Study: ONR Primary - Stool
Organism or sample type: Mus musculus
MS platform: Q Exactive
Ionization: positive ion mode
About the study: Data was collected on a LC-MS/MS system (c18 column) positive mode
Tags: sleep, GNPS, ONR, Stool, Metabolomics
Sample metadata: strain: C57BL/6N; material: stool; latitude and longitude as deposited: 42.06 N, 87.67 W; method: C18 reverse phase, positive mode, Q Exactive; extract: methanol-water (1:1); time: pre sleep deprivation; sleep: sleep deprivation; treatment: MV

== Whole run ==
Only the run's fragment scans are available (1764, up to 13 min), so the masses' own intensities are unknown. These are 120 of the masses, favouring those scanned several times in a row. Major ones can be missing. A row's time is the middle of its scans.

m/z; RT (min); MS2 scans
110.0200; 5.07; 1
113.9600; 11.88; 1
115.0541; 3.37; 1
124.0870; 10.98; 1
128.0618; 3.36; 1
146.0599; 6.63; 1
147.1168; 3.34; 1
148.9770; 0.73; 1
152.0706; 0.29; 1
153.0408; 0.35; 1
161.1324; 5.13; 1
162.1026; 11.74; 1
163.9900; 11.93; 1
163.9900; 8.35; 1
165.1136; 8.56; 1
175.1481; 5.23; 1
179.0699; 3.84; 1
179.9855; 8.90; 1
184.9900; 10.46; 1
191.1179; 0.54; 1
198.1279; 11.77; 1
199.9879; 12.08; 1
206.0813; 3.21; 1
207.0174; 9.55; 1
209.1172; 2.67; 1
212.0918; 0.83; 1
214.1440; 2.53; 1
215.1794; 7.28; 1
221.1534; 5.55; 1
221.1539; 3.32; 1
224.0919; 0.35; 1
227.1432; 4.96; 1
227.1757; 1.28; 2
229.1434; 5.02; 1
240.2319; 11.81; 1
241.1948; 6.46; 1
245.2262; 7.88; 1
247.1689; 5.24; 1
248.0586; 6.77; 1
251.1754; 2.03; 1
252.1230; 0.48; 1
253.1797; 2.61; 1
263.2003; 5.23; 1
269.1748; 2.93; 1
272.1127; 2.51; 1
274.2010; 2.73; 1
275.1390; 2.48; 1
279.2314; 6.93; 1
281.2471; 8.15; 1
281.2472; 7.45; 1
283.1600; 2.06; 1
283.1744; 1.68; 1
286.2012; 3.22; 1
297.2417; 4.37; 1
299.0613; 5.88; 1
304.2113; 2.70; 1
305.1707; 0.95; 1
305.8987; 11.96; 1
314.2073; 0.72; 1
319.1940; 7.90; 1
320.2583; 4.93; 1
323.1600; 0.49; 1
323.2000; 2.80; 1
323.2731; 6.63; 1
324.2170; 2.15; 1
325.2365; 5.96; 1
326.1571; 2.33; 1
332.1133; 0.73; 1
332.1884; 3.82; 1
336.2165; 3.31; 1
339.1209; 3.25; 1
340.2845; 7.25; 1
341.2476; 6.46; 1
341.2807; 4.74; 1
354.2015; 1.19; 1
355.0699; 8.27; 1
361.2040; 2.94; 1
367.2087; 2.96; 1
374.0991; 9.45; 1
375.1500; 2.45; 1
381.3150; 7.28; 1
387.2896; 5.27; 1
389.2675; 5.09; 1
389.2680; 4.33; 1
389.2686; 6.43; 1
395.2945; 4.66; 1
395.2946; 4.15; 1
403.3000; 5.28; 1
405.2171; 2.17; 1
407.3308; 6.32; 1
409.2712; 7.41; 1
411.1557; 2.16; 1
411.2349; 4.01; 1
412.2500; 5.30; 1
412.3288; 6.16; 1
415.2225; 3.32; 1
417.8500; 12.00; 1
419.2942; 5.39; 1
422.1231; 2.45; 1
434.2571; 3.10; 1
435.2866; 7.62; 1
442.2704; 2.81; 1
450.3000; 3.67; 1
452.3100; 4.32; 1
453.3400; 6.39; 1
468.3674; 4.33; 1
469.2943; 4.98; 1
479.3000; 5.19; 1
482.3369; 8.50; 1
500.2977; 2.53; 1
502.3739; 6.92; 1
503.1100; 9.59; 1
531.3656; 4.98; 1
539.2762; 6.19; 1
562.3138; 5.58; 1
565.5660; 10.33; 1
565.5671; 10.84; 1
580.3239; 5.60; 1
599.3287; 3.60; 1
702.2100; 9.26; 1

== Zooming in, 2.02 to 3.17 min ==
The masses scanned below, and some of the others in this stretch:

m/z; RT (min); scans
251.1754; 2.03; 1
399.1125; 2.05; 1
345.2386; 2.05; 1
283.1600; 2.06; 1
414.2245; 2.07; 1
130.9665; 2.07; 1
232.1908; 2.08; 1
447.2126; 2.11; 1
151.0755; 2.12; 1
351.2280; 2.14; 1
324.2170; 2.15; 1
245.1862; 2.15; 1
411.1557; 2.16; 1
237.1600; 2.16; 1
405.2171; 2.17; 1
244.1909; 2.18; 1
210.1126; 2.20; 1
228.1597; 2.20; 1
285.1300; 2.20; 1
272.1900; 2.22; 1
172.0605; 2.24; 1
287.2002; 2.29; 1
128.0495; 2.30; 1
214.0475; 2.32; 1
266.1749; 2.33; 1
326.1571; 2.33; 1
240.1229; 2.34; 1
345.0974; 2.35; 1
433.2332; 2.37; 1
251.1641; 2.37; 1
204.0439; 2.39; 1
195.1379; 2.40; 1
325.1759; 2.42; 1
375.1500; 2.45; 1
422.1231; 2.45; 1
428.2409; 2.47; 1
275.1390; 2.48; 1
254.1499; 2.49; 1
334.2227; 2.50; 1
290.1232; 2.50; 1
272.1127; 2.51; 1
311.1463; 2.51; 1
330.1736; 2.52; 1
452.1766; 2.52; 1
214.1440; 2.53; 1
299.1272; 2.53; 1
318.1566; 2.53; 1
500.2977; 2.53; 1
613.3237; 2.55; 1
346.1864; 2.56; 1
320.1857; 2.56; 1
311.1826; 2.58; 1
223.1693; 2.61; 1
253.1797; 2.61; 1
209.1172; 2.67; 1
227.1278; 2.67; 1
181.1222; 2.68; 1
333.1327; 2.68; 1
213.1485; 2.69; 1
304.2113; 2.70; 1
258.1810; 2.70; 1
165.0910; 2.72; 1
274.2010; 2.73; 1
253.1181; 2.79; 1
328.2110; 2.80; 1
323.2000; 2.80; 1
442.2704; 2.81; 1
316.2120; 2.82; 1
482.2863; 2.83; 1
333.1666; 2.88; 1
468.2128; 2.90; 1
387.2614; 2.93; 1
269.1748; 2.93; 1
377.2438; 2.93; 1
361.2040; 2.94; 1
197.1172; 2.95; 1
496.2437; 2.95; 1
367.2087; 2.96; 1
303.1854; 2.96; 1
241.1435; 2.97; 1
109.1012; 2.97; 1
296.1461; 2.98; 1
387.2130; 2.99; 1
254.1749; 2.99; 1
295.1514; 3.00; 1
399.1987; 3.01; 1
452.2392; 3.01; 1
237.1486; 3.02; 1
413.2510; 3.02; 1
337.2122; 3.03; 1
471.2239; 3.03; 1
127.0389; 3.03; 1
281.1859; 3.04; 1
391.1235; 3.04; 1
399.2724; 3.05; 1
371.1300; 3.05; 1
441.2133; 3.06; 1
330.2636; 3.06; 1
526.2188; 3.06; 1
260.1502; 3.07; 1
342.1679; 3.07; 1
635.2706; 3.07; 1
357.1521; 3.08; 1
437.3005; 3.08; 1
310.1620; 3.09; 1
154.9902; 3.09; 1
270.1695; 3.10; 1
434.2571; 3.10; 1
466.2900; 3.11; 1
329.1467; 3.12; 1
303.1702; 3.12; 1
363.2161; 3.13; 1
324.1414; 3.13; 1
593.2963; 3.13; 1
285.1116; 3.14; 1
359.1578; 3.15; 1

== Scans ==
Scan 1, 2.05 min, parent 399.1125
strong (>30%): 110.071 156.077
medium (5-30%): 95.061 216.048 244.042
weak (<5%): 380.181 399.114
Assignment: Low-mass fragments fit 156.077 C6H10N3O2+, 110.071 C5H8N3+, 95.061 C5H7N2+. Often a marker: 110.071 (histidine immonium); isomers are possible. No formula scored well. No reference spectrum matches.

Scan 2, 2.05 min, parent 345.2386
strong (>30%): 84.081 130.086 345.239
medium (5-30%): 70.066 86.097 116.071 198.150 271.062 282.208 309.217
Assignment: Likely formula C17H32N2O5 ([M+H]+, ion C17H33N2O5+).
Chance of each structure for C17H32N2O5 [M+H]+:
NCCCCC(NC(=O)CCCCCCCCCC(=O)O)C(=O)O (in silico), p=0.15
not listed, p=0.85
Fragment ions:
m/z 70.066 C4H8N+
m/z 84.081 C5H10N+
m/z 86.097 C5H12N+
m/z 116.071 C5H10NO2+
m/z 130.086 C6H12NO2+
m/z 198.150 C11H20NO2+
m/z 309.217 C17H29N2O3+ (loss of 2 H2O)
m/z 345.239 C17H33N2O5+ precursor

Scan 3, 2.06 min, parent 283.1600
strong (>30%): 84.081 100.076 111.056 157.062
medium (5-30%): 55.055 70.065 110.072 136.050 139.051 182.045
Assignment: Low-mass fragments fit 111.056 C5H7N2O+, 100.076 C5H10NO+, 84.081 C5H10N+, 70.065 C4H8N+, 55.055 C4H7+. Often a marker: 84.081 (lysine or pipecolate immonium), 70.065 (proline immonium); isomers are possible. No formula scored well. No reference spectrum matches.

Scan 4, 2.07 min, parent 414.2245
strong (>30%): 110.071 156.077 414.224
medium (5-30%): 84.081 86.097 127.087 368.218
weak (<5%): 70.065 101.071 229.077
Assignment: Likely formula C19H31N3O7 ([M+H]+, ion C19H32N3O7+).
Fragment ions:
m/z 70.065 C4H8N+
m/z 84.081 C5H10N+
m/z 86.097 C5H12N+
m/z 101.071 C4H9N2O+
m/z 110.071 C5H8N3+
m/z 127.087 C6H11N2O+
m/z 156.077 C6H10N3O2+
m/z 368.218 C18H30N3O5+ (loss of CH2O2)
m/z 414.224 C19H32N3O7+ precursor

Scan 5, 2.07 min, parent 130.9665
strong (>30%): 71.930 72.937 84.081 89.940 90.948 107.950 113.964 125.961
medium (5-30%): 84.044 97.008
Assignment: Reads as inorganic or metal-containing ion.

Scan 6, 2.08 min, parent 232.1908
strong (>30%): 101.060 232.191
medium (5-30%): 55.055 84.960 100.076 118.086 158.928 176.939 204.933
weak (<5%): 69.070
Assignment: Ion formula probably C12H26NO3+.
Fragment ions:
m/z 55.055 C4H7+
m/z 69.070 C5H9+
m/z 100.076 C5H10NO+
m/z 101.060 C5H9O2+
m/z 118.086 C5H12NO2+
m/z 232.191 C12H26NO3+ precursor

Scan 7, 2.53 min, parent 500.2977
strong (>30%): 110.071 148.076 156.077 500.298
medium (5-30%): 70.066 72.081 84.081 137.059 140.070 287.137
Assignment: Low-mass fragments fit 156.077 C6H10N3O2+, 140.070 C7H10NO2+, 110.071 C5H8N3+, 84.081 C5H10N+, 72.081 C4H10N+, 70.066 C4H8N+. Often a marker: 110.071 (histidine immonium); isomers are possible. No formula scored well. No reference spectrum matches.

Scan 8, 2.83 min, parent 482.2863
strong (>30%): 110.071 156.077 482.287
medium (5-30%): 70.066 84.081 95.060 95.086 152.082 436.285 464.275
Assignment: The ion is best explained as C24H40N3O7+.
Fragment ions:
m/z 70.066 C4H8N+
m/z 84.081 C5H10N+
m/z 95.060 C5H7N2+
m/z 95.086 C7H11+
m/z 110.071 C5H8N3+
m/z 152.082 C7H10N3O+
m/z 156.077 C6H10N3O2+
m/z 464.275 C24H38N3O6+ (loss of H2O)
m/z 482.287 C24H40N3O7+ precursor

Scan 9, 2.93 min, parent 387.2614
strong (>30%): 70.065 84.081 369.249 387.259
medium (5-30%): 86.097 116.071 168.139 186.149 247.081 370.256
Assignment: Likely formula C18H34N4O5 ([M+H]+, ion C18H35N4O5+).
Fragment ions:
m/z 70.065 C4H8N+
m/z 84.081 C5H10N+
m/z 86.097 C5H12N+
m/z 116.071 C5H10NO2+
m/z 168.139 C10H18NO+
m/z 186.149 C10H20NO2+
m/z 369.249 C18H33N4O4+ (loss of H2O)
m/z 370.256 C18H34N4O4+•
m/z 387.259 C18H35N4O5+ precursor

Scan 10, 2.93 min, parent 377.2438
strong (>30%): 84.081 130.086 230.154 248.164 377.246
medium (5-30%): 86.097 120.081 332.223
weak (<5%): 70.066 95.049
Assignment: Mass differences fit CH3NO to 332.223. Low-mass fragments fit 130.086 C6H12NO2+, 120.081 C8H10N+, 86.097 C5H12N+, 84.081 C5H10N+. Often a marker: 84.081 (lysine or pipecolate immonium); isomers are possible. Tentative formulas, best first: C21H33N2O4+ 0.44. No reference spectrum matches. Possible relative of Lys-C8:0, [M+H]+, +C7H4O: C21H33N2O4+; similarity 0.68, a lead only.

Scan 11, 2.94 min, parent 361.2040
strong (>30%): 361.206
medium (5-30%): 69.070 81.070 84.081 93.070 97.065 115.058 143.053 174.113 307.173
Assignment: Mass differences fit 3 H2O to 307.173. Low-mass fragments fit 97.065 C6H9O+, 93.070 C7H9+, 84.081 C5H10N+, 81.070 C6H9+, 69.070 C5H9+. Often a marker: 84.081 (lysine or pipecolate immonium); isomers are possible. No formula scored well. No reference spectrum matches.

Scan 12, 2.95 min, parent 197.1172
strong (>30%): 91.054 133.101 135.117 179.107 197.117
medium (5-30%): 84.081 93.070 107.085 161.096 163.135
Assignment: Mass differences fit H2O to 179.107, 2 H2O to 161.096, CH2O2 + H2O to 133.101. Low-mass fragments fit 135.117 C10H15+, 133.101 C10H13+, 107.085 C8H11+, 93.070 C7H9+, 91.054 C7H7+. Often a marker: 91.054 (benzyl or tropylium); isomers are possible. No formula scored well. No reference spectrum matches.

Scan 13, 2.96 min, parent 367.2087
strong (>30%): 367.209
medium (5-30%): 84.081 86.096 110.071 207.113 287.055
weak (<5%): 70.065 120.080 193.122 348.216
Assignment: Low-mass fragments fit 120.080 C8H10N+, 110.071 C5H8N3+, 86.096 C5H12N+, 84.081 C5H10N+, 70.065 C4H8N+. Often a marker: 120.080 (phenylalanine immonium), 110.071 (histidine immonium), 86.096 (leucine or isoleucine immonium); isomers are possible. No formula scored well. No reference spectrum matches.

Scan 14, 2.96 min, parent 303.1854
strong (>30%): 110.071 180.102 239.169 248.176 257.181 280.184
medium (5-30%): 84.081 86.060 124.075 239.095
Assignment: Mass differences fit CH2O2 to 257.181, CH2O2 + H2O to 239.169. Low-mass fragments fit 110.071 C5H8N3+, 86.060 C4H8NO+, 84.081 C5H10N+. Often a marker: 110.071 (histidine immonium), 84.081 (lysine or pipecolate immonium); isomers are possible. No formula scored well. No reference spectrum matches.

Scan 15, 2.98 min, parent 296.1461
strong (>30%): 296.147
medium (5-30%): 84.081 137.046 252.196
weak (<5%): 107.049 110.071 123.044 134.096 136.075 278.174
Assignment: Ion formula probably C19H22NS+. This scan alone may not settle the call.

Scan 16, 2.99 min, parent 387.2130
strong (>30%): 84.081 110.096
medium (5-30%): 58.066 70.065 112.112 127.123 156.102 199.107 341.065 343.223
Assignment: Mass differences fit CO2 to 343.223. Low-mass fragments fit 156.102 C8H14NO2+, 127.123 C7H15N2+, 112.112 C7H14N+, 110.096 C7H12N+, 84.081 C5H10N+, 70.065 C4H8N+, 58.066 C3H8N+. Often a marker: 84.081 (lysine or pipecolate immonium), 70.065 (proline immonium); isomers are possible. Tentative formulas, best first: C18H31N2O7+ 0.13. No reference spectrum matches.

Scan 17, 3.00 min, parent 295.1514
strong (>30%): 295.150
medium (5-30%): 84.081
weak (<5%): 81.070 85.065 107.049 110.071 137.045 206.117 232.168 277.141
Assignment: Mass differences fit H2O to 277.141. Low-mass fragments fit 110.071 C5H8N3+, 85.065 C5H9O+, 84.081 C5H10N+, 81.070 C6H9+. Often a marker: 110.071 (histidine immonium), 84.081 (lysine or pipecolate immonium); isomers are possible. No formula scored well. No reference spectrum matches.

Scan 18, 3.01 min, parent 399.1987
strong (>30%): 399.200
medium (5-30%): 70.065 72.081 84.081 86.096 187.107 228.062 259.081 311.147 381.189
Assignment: Mass differences fit H2O to 381.189. Low-mass fragments fit 86.096 C5H12N+, 84.081 C5H10N+, 72.081 C4H10N+, 70.065 C4H8N+. Often a marker: 86.096 (leucine or isoleucine immonium), 84.081 (lysine or pipecolate immonium), 70.065 (proline immonium); isomers are possible. No formula scored well. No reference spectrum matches.

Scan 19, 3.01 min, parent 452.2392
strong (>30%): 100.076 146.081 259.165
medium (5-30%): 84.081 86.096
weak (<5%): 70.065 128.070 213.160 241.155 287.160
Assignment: Likely formula C22H33N3O7 ([M+H]+, ion C22H34N3O7+). Likely class: Carboxylic acids and derivatives.
Fragment ions:
m/z 84.081 C5H10N+
m/z 86.096 C5H12N+
m/z 100.076 C5H10NO+
m/z 146.081 C6H12NO3+
m/z 259.165 C12H23N2O4+
m/z 287.160 C13H23N2O5+

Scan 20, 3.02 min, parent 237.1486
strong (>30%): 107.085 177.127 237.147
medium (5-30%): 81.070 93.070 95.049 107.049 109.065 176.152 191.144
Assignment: Mass differences fit CH2O2 to 191.144, C2H4O2 to 177.127. Low-mass fragments fit 109.065 C7H9O+, 107.085 C8H11+, 107.049 C7H7O+, 93.070 C7H9+, 81.070 C6H9+. No formula scored well. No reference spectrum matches.

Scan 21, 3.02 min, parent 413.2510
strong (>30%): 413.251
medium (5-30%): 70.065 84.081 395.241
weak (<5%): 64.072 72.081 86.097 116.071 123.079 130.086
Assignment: Mass differences fit H2O to 395.241. Low-mass fragments fit 130.086 C6H12NO2+, 116.071 C5H10NO2+, 86.097 C5H12N+, 84.081 C5H10N+, 72.081 C4H10N+, 70.065 C4H8N+. Often a marker: 86.097 (leucine or isoleucine immonium), 84.081 (lysine or pipecolate immonium), 70.065 (proline immonium); isomers are possible. No formula scored well. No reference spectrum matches.

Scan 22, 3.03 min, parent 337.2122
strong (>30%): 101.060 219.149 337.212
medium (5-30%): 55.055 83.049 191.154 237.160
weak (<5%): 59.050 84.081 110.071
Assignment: Ion formula probably C18H29N2O4+. This scan alone may not settle the call.
Fragment ions:
m/z 55.055 C4H7+
m/z 59.050 C3H7O+
m/z 83.049 C5H7O+
m/z 84.081 C5H10N+
m/z 101.060 C5H9O2+
m/z 191.154 C12H19N2+
m/z 219.149 C13H19N2O+
m/z 237.160 C13H21N2O2+
m/z 337.212 C18H29N2O4+ precursor

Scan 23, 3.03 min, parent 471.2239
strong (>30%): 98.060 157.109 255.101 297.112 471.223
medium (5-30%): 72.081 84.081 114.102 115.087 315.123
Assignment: Low-mass fragments fit 157.109 C6H13N4O+, 115.087 C5H11N2O+, 114.102 C5H12N3+, 98.060 C5H8NO+, 84.081 C5H10N+, 72.081 C4H10N+. Often a marker: 84.081 (lysine or pipecolate immonium); isomers are possible. Tentative formulas, best first: C24H31N4O6+ 0.08. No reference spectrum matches.

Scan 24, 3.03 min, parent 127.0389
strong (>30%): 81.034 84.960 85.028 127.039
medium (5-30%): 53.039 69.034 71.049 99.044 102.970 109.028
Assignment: The ion is C6H7O3+.
Fragment ions:
m/z 53.039 C4H5+ (loss of C2H2O3)
m/z 69.034 C4H5O+ (loss of C2H2O2)
m/z 71.049 C4H7O+ (loss of C2O2)
m/z 81.034 C5H5O+ (loss of CH2O2)
m/z 85.028 C4H5O2+ (loss of C2H2O)
m/z 99.044 C5H7O2+ (loss of CO)
m/z 109.028 C6H5O2+ (loss of H2O)
m/z 127.039 C6H7O3+ precursor

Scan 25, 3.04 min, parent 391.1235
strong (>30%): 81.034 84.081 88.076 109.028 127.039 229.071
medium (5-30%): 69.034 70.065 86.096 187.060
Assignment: Mass differences fit C6H10O5 to 229.071. Low-mass fragments fit 109.028 C6H5O2+, 88.076 C4H10NO+, 86.096 C5H12N+, 84.081 C5H10N+, 81.034 C5H5O+, 70.065 C4H8N+, 69.034 C4H5O+. Often a marker: 86.096 (leucine or isoleucine immonium), 84.081 (lysine or pipecolate immonium), 70.065 (proline immonium); isomers are possible. No formula scored well. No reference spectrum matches.

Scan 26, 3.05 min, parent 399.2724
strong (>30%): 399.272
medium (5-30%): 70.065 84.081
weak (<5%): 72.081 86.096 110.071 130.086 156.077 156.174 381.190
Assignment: Low-mass fragments fit 156.174 C10H22N+, 130.086 C6H12NO2+, 86.096 C5H12N+, 84.081 C5H10N+, 72.081 C4H10N+, 70.065 C4H8N+. Often a marker: 86.096 (leucine or isoleucine immonium), 84.081 (lysine or pipecolate immonium), 70.065 (proline immonium); isomers are possible. No formula scored well. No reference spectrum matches.

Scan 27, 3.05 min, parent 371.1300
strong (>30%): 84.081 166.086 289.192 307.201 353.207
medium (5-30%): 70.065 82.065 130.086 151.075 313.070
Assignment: Low-mass fragments fit 130.086 C6H12NO2+, 84.081 C5H10N+, 82.065 C5H8N+, 70.065 C4H8N+. Often a marker: 84.081 (lysine or pipecolate immonium); isomers are possible. No formula scored well. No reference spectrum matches.

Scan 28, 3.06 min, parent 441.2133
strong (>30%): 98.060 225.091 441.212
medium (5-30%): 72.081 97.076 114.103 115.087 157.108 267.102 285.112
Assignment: Likely formula C23H28N4O5 ([M+H]+, ion C23H29N4O5+).
Chance of each structure for C23H28N4O5 [M+H]+:
N=C(N)NCCCCNC(=O)C1c2cc(CCC(=O)O)ccc2OC1c1ccc(O)cc1 (in silico), p=0.13
N=C(N)NCCCCNC(=O)C1C(c2ccc(O)cc2)C(C(=O)O)C1c1ccc(O)cc1 (in silico), p=0.03
not listed, p=0.84
Fragment ions:
m/z 72.081 C4H10N+
m/z 97.076 C5H9N2+
m/z 98.060 C5H8NO+
m/z 114.103 C5H12N3+
m/z 115.087 C5H11N2O+
m/z 157.108 C6H13N4O+
m/z 225.091 C15H13O2+
m/z 267.102 C17H15O3+
m/z 285.112 C17H17O4+
m/z 441.212 C23H29N4O5+ precursor

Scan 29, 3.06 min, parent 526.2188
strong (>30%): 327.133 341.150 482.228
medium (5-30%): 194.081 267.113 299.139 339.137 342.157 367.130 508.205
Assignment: Ion formula probably C25H34NO11+. The selected precursor is its M+2 isotope peak.

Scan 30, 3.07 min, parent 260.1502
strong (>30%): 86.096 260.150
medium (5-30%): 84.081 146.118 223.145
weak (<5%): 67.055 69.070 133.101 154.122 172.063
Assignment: Ion formula probably C12H22NO5+. This spectrum alone may not be enough to confirm it.
Fragment ions:
m/z 67.055 C5H7+
m/z 69.070 C5H9+
m/z 84.081 C5H10N+
m/z 86.096 C5H12N+
m/z 133.101 C10H13+
m/z 146.118 C7H16NO2+
m/z 154.122 C9H16NO+
m/z 260.150 C12H22NO5+ precursor

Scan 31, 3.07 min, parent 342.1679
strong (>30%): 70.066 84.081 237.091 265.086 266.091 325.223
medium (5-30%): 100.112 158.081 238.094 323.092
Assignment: Ion formula probably C18H25NNaO4+. This scan alone may not settle the call.
Fragment ions:
m/z 70.066 C4H8N+
m/z 84.081 C5H10N+
m/z 100.112 C6H14N+
m/z 158.081 C7H12NO3+
m/z 237.091 C16H13O2+

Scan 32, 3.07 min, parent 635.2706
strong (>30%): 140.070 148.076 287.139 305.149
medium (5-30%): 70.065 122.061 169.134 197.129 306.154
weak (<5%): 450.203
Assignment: Low-mass fragments fit 169.134 C9H17N2O+, 140.070 C7H10NO2+, 122.061 C7H8NO+, 70.065 C4H8N+. No formula scored well. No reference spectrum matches.

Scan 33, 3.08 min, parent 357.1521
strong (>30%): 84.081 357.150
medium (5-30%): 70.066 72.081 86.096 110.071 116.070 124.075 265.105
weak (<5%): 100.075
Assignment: Low-mass fragments fit 116.070 C5H10NO2+, 110.071 C5H8N3+, 86.096 C5H12N+, 84.081 C5H10N+, 72.081 C4H10N+, 70.066 C4H8N+. Often a marker: 110.071 (histidine immonium), 86.096 (leucine or isoleucine immonium), 84.081 (lysine or pipecolate immonium); isomers are possible. No formula scored well. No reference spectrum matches.

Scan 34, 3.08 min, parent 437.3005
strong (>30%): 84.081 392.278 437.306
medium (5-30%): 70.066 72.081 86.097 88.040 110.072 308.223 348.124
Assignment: Mass differences fit CH3NO to 392.278. Tentative formulas, best first: C24H41N2O5+ 0.86. If right, neutral C24H40N2O5, [M+H]+. If C24H41N2O5+: assigned ions: 392.278 C23H38NO4+, 308.223 C18H30NO3+, 88.040 C3H6NO2+, 86.097 C5H12N+, 84.081 C5H10N+, 72.081 C4H10N+, 70.066 C4H8N+. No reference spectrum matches.

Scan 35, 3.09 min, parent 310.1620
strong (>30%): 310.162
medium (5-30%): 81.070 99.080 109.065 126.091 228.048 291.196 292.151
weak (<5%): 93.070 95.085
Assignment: Likely formula C14H25NO5 ([M+Na]+, ion C14H25NNaO5+). This ion alone may not settle the call.
Fragment ions:
m/z 81.070 C6H9+
m/z 93.070 C7H9+
m/z 95.085 C7H11+
m/z 99.080 C6H11O+
m/z 109.065 C7H9O+
m/z 126.091 C7H12NO+
m/z 292.151 C14H23NNaO4+ (loss of H2O)
m/z 310.162 C14H25NNaO5+ precursor

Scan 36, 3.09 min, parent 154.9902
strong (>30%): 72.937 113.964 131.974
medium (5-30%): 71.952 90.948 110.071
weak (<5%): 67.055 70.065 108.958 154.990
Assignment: Reads as inorganic or metal-containing ion.

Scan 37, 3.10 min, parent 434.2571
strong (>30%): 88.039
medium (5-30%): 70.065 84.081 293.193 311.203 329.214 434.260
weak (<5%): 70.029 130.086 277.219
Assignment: Tentative formulas, best first: C21H40NO6S+ 0.78. If right, neutral C21H39NO6S, [M+H]+. If C21H40NO6S+: assigned ions: 329.214 C18H33O3S+, 311.203 C18H31O2S+, 293.193 C18H29OS+, 277.219 C15H33O2S+, 88.039 C3H6NO2+, 84.081 C5H10N+, 70.065 C4H8N+. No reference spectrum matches.

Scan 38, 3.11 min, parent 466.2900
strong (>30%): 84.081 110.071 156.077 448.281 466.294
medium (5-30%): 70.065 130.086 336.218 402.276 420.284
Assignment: Mass differences fit H2O to 448.281, CH2O2 to 420.284, CH2O2 + H2O to 402.276. Tentative formulas, best first: C24H40N3O6+ 0.90. If right, neutral C24H39N3O6, [M+H]+. If C24H40N3O6+: assigned product ions: 448.281 C24H38N3O5+, 402.276 C23H36N3O3+, 336.218 C19H30NO4+, 156.077 C6H10N3O2+, 130.086 C6H12NO2+, 110.071 C5H8N3+, 84.081 C5H10N+, 70.065 C4H8N+. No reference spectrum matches.

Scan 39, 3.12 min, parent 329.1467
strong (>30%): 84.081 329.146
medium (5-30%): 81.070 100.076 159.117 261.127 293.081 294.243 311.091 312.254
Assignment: Ion formula probably C16H22N2NaO4+. This ion alone may not settle the call.
Fragment ions:
m/z 81.070 C6H9+
m/z 84.081 C5H10N+
m/z 100.076 C5H10NO+
m/z 159.117 C12H15+
m/z 329.146 C16H22N2NaO4+ precursor

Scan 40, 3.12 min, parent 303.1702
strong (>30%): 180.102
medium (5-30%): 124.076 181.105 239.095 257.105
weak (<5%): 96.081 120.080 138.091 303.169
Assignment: Ion formula probably C17H23N2O3+.
Fragment ions:
m/z 124.076 C7H10NO+
m/z 180.102 C10H14NO2+
m/z 303.169 C17H23N2O3+ precursor

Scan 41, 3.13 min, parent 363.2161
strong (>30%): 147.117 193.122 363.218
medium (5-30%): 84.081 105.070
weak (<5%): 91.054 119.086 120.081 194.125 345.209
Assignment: Likely formula C21H30O5 ([M+H]+, ion C21H31O5+).
Fragment ions:
m/z 105.070 C8H9+
m/z 119.086 C9H11+
m/z 147.117 C11H15+
m/z 193.122 C12H17O2+
m/z 363.218 C21H31O5+ precursor

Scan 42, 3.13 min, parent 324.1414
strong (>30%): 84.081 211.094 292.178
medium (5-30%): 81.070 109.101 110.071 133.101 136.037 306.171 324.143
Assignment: Ion formula probably C14H23NNaO6+.
Fragment ions:
m/z 81.070 C6H9+
m/z 84.081 C5H10N+
m/z 109.101 C8H13+
m/z 133.101 C10H13+
m/z 136.037 C5H7NNaO2+
m/z 211.094 C9H16NaO4+
m/z 324.143 C14H23NNaO6+ precursor

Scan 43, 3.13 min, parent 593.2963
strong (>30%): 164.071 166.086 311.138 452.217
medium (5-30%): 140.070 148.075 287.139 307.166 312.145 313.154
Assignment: Likely formula C32H40N4O7 ([M+H]+, ion C32H41N4O7+). Likely class: Tetrapyrroles and derivatives.
Fragment ions:
m/z 140.070 C7H10NO2+
m/z 148.075 C9H10NO+
m/z 164.071 C9H10NO2+
m/z 166.086 C9H12NO2+
m/z 287.139 C16H19N2O3+
m/z 307.166 C16H23N2O4+
m/z 311.138 C18H19N2O3+
m/z 312.145 C15H22NO6+
m/z 313.154 C18H21N2O3+
m/z 452.217 C25H30N3O5+

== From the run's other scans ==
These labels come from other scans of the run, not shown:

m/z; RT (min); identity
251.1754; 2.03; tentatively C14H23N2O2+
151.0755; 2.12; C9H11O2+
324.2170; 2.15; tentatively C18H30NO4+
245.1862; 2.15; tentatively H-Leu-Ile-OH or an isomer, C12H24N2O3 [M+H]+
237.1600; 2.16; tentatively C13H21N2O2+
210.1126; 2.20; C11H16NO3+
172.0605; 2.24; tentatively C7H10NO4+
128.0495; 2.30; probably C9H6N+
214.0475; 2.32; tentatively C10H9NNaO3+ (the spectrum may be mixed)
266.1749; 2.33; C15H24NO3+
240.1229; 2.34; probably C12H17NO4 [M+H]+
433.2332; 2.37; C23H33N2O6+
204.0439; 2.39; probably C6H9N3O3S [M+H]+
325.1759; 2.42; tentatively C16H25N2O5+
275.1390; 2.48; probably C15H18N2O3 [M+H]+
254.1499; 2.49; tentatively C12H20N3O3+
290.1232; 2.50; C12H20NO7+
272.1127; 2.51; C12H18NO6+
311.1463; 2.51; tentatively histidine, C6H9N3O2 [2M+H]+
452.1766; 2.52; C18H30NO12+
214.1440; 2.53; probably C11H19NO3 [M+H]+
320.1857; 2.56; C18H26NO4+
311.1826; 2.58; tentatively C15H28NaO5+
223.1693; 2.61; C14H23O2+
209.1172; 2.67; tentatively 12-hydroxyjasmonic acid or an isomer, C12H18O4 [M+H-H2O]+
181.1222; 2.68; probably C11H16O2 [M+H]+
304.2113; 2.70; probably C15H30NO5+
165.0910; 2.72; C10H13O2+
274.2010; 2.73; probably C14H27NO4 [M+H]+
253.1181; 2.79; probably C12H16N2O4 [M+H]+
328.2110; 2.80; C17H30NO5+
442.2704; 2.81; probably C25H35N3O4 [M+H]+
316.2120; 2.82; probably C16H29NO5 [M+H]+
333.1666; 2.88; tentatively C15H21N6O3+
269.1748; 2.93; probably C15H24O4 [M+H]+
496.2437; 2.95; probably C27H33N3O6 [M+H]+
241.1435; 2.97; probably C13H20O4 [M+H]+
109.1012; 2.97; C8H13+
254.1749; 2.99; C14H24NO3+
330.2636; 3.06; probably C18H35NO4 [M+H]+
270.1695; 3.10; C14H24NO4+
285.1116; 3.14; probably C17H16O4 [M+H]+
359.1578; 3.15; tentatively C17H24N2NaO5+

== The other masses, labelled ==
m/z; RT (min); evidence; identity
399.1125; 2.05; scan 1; no label
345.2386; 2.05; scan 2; probably C17H32N2O5 [M+H]+
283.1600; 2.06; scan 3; no label
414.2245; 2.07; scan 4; probably C19H31N3O7 [M+H]+
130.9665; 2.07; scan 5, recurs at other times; probably an inorganic or metal-containing ion (perhaps background, or a peak's tail)
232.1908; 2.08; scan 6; tentatively C12H26NO3+
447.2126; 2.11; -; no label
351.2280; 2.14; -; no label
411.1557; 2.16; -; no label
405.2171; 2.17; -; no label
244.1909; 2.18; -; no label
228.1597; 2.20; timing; probably [M+H-NH3]+ of the molecule that gives 245.1862 (tentatively H-Leu-Ile-OH or an isomer)
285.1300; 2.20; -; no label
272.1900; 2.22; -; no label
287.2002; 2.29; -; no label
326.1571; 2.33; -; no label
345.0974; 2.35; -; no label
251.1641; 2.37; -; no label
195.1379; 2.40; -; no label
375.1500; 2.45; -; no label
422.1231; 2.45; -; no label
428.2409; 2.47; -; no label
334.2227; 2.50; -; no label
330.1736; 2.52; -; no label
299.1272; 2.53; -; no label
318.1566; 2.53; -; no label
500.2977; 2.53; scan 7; no label
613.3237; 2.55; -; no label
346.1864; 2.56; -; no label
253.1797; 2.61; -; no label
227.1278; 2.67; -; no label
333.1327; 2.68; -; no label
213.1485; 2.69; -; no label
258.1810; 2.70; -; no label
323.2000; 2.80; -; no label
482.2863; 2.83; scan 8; C24H40N3O7+
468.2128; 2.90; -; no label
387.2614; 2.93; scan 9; probably C18H34N4O5 [M+H]+
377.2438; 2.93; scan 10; no label
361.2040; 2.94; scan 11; no label
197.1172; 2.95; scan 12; no label
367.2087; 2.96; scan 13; no label
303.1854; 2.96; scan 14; no label
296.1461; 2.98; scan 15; tentatively C19H22NS+
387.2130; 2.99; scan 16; no label
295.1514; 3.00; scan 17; no label
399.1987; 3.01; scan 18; no label
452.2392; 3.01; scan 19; probably C22H33N3O7 [M+H]+
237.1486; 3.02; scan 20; no label
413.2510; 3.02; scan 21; no label
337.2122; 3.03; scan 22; tentatively C18H29N2O4+
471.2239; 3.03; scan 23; no label
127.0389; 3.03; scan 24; C6H7O3+
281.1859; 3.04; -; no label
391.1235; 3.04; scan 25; no label
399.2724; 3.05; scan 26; no label
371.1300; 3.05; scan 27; no label
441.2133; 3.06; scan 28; probably C23H28N4O5 [M+H]+
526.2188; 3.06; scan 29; perhaps an isotope peak of C25H34NO11+
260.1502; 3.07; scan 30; tentatively C12H22NO5+
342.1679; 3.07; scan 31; tentatively C18H25NNaO4+
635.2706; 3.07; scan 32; no label
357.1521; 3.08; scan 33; no label
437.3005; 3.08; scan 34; no label
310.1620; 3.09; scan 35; probably C14H25NO5 [M+Na]+
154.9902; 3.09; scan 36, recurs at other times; probably an inorganic or metal-containing ion (perhaps background, or a peak's tail)
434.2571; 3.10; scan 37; no label
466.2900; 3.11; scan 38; no label
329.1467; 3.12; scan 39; tentatively C16H22N2NaO4+
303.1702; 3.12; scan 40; tentatively C17H23N2O3+
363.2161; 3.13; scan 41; probably C21H30O5 [M+H]+
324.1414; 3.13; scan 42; tentatively C14H23NNaO6+
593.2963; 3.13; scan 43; probably C32H40N4O7 [M+H]+

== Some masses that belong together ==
- At 2.15 min, 2 masses probably come from one molecule, tentatively H-Leu-Ile-OH or an isomer (C12H24N2O3): 245.1862 [M+H]+ and 228.1597 [M+H-NH3]+.